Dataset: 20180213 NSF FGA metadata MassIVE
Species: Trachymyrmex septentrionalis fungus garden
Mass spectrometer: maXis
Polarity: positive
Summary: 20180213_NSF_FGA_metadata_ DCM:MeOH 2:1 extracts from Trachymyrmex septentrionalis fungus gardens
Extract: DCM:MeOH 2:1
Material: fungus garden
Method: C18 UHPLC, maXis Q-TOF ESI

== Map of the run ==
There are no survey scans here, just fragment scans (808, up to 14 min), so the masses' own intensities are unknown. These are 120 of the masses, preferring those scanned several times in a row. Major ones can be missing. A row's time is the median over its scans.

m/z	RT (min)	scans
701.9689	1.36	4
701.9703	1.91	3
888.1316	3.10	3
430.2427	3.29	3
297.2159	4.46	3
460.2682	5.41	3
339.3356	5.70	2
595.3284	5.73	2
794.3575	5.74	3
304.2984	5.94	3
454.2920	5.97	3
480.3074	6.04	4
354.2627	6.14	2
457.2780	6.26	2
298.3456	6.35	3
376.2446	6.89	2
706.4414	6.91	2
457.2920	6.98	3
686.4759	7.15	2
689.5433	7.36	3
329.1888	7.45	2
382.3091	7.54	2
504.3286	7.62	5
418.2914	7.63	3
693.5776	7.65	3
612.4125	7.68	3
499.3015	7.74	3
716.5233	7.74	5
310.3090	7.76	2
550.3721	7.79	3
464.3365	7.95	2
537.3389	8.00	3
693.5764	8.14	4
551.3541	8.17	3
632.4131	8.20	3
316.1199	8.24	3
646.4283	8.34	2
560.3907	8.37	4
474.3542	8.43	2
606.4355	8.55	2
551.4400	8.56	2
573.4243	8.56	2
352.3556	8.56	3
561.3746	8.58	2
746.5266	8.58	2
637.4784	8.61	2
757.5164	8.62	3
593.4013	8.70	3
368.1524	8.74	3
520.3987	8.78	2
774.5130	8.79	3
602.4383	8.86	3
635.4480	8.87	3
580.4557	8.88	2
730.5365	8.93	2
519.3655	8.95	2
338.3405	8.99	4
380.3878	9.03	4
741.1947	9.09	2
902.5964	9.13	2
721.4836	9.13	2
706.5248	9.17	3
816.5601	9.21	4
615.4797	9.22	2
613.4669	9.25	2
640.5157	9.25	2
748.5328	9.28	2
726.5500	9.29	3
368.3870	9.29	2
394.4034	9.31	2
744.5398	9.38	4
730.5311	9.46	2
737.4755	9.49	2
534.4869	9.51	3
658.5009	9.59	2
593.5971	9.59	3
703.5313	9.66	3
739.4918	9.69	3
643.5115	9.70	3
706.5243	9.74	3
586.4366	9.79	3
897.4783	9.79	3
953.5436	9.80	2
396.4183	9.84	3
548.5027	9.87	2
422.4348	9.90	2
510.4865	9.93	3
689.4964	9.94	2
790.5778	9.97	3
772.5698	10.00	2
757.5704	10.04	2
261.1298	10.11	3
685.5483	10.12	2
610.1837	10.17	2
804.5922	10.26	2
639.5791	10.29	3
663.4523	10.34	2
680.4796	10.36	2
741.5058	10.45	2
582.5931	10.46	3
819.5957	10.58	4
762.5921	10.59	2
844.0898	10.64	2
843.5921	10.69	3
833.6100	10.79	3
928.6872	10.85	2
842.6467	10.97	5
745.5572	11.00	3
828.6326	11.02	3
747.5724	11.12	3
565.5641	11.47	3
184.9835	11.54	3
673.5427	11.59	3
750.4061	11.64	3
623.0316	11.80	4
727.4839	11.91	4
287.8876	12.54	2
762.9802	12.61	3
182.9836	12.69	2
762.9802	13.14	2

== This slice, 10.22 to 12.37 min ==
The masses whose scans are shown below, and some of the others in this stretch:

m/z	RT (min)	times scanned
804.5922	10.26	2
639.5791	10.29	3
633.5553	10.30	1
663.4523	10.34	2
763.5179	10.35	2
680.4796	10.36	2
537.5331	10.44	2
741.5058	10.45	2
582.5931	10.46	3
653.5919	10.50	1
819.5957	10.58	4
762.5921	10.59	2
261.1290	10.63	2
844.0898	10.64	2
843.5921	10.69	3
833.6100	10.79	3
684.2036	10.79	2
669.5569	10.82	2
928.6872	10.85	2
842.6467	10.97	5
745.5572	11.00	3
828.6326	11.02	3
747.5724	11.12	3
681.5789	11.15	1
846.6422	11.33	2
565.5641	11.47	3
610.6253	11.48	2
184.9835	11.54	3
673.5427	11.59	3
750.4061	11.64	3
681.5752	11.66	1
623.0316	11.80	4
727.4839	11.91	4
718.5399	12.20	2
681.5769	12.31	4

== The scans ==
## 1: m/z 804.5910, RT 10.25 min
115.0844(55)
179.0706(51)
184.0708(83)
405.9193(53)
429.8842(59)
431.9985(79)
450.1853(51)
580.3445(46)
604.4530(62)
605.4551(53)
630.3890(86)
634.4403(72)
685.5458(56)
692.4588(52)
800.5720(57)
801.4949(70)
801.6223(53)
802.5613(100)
The ion is best explained as C47H83NO7P+.

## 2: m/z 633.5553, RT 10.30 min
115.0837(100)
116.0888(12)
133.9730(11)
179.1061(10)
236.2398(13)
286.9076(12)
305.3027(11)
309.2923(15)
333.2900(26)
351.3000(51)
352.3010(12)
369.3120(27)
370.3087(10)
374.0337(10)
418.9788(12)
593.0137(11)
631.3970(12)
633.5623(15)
Ion formula probably C39H73N2O4+. This ion alone may not settle the call.

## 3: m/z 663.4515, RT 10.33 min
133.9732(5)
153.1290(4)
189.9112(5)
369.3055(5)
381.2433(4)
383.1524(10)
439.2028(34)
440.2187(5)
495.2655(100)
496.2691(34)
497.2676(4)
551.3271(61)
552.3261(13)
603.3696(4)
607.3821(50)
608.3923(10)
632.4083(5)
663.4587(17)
Fragment formulas: 551.3271 C34H48O4P+, 495.2655 C30H40O4P+, 439.2028 C26H32O4P+. Likely Tris(2,4-di-tert-butylphenyl)phosphate, CC(C)(C)c1ccc(OP(=O)(Oc2ccc(C(C)(C)C)cc2C(C)(C)C)Oc2ccc(C(C)(C)C)cc2C(C)(C)C)c(C(C)(C)C)c1 (C42H63O4P, [M+H]+). Confidence 0.81. Likely class: Organic phosphoric acids and derivatives.
Candidates for C42H63O4P [M+H]+, with the chance of each:
- 0.81 Tris(2,4-di-tert-butylphenyl)phosphate, CC(C)(C)c1ccc(OP(=O)(Oc2ccc(C(C)(C)C)cc2C(C)(C)C)Oc2ccc(C(C)(C)C)cc2C(C)(C)C)c(C(C)(C)C)c1
- 0.19 not listed

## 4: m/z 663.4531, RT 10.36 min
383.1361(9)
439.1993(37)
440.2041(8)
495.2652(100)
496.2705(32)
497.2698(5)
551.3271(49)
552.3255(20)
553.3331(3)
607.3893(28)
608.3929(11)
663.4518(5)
The precursor loses C4H8 (butene) to 607.3893. [M+H]+ of Tris(2,4-di-tert-butylphenyl)phosphate (C42H63O4P); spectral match. c1c(C(C)(C)C)ccc(OP(=O)(Oc2ccc(C(C)(C)C)cc2C(C)(C)C)Oc2ccc(C(C)(C)C)cc2C(C)(C)C)c1C(C)(C)C

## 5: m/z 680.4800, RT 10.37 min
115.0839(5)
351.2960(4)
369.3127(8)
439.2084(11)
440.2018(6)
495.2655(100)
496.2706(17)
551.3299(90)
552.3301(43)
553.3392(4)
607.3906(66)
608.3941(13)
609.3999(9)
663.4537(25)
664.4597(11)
Appears at about the same time as scan 3, and the two masses fit one molecule, C42H63O4P, as [M+H]+ there and [M+NH4]+ here. Precursor loses NH3 to 663.4537. Peaks explained: 663.4537 C42H64O4P+, 607.3906 C38H56O4P+, 551.3299 C34H48O4P+, 495.2655 C30H40O4P+, 369.3127 C26H41O+. Likely Tris(2,4-di-tert-butylphenyl)phosphate, CC(C)(C)c1ccc(OP(=O)(Oc2ccc(C(C)(C)C)cc2C(C)(C)C)Oc2ccc(C(C)(C)C)cc2C(C)(C)C)c(C(C)(C)C)c1 (C42H63O4P, [M+NH4]+). Confidence 0.79. Likely class: Organic phosphoric acids and derivatives.
Candidates for C42H63O4P [M+NH4]+, with the chance of each:
- 0.79 Tris(2,4-di-tert-butylphenyl)phosphate, CC(C)(C)c1ccc(OP(=O)(Oc2ccc(C(C)(C)C)cc2C(C)(C)C)Oc2ccc(C(C)(C)C)cc2C(C)(C)C)c(C(C)(C)C)c1
- 0.21 not listed

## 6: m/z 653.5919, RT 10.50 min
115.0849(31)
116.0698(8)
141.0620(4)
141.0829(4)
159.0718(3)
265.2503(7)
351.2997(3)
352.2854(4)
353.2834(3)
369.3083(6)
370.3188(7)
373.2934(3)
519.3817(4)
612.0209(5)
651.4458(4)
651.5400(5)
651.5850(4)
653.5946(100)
Ion formula C41H78N2NaO2+; adduct and structure open. This ion alone may not settle the call.

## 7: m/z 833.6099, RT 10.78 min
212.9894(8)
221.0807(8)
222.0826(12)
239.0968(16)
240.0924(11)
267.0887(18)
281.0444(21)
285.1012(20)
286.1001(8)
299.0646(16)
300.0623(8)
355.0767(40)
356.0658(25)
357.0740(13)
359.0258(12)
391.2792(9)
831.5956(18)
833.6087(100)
No formula scored well. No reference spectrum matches.

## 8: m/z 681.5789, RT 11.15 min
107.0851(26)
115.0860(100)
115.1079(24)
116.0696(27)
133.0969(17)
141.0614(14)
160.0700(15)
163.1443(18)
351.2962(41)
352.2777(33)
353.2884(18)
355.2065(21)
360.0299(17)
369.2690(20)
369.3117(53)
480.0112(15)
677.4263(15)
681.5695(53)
By mass alone: 116.0696 C5H10NO2+, 115.0860 C5H11N2O+, 107.0851 C8H11+. No formula scored well. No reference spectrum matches.

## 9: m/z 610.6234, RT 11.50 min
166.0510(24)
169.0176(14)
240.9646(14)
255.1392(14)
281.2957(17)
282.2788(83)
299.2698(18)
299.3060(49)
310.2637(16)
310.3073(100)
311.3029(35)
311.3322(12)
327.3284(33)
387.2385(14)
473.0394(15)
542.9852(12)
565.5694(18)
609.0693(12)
Tentative formulas, best first: C38H80N3O2+, score 0.30. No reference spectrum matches.

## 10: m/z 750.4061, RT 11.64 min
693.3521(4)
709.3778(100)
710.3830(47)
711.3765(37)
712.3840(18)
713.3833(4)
Tentative formulas, best first: C39H60NO13+, score 0.13. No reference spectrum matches.

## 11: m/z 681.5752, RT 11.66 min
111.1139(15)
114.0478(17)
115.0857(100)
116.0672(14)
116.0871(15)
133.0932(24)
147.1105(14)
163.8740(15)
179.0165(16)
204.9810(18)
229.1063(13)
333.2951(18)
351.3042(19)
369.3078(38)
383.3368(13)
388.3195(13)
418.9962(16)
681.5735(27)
Peaks explained: 369.3078 C21H41N2O3+, 351.3042 C26H39+, 229.1063 C11H17O5+, 115.0857 C5H11N2O+. Likely formula C40H76N2O6 ([M+H]+, ion C40H77N2O6+).

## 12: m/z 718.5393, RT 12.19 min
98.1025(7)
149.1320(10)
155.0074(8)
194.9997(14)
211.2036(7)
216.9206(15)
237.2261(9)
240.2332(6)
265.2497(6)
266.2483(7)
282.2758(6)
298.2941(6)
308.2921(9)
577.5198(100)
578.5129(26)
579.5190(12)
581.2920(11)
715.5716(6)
Lipid: PE 34:1 (C39H76NO8P, [M+H]+).

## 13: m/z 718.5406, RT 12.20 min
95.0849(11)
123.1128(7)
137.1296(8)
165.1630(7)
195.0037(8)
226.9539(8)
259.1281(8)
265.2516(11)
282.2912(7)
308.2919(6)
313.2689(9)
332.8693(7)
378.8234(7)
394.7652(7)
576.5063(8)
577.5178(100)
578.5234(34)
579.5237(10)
Assigned product ions: 577.5178 C37H69O4+, 265.2516 C18H33O+, 95.0849 C7H11+. [M+H]+ of PE 34:1, C39H76NO8P (rule-based lipid annotation).

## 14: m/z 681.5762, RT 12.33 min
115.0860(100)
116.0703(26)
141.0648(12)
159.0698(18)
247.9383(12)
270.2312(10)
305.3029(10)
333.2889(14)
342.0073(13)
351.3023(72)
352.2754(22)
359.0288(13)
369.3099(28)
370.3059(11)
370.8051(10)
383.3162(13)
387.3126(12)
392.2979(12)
Assigned ions: 369.3099 C21H41N2O3+, 333.2889 C21H37N2O+, 116.0703 C5H10NO2+, 115.0860 C5H11N2O+. Likely formula C40H76N2O6 ([M+H]+, ion C40H77N2O6+). Confidence 0.74.
Candidates for C40H76N2O6 [M+H]+, with the chance of each:
- 0.32 CCCCCCCCCCCCCC(CC(=O)NC(CCCN)C(=O)O)OC(=O)C(O)CCCCCCCCC1CC1CCCCCC
- 0.28 CCCCCCCCCCCCCC(CC(=O)NC(CCCN)C(=O)O)OC(=O)CC(O)CCCCCCCC1CC1CCCCCC
- 0.40 not listed

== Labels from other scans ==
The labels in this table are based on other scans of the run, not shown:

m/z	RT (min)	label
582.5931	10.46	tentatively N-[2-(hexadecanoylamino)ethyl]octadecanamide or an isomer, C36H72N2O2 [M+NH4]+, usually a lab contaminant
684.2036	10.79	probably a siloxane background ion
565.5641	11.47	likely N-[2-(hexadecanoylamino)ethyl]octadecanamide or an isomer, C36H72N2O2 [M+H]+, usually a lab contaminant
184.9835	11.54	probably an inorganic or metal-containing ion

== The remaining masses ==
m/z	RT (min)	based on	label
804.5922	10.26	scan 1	C47H83NO7P+
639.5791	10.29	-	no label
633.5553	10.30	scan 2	tentatively C39H73N2O4+
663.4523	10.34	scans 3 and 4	likely Tris(2,4-di-tert-butylphenyl)phosphate, C42H63O4P [M+H]+, usually a lab contaminant
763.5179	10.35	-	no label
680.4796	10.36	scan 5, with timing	probably [M+NH4]+ of the molecule that gives 663.4523 (likely Tris(2,4-di-tert-butylphenyl)phosphate), usually a lab contaminant
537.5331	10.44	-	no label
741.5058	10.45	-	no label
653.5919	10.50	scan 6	probably C41H78N2NaO2+
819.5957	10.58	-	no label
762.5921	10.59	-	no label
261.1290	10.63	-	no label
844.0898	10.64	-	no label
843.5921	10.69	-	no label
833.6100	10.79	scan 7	no label
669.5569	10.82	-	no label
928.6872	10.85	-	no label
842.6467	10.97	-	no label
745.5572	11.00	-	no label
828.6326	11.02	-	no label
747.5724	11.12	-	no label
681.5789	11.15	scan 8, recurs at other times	no label (perhaps background, or a peak's tail)
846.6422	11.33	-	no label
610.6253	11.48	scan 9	no label
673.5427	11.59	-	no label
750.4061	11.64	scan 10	no label
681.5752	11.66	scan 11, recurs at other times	probably C40H76N2O6 [M+H]+ (perhaps background, or a peak's tail)
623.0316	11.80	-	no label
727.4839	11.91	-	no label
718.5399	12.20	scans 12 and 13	PE 34:1, C39H76NO8P [M+H]+
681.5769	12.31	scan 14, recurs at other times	probably C40H76N2O6 [M+H]+ (perhaps background, or a peak's tail)

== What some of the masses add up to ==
- At 10.34 min, 2 masses probably come from one molecule, likely Tris(2,4-di-tert-butylphenyl)phosphate (C42H63O4P), usually a lab contaminant: 663.4523 [M+H]+ and 680.4796 [M+NH4]+.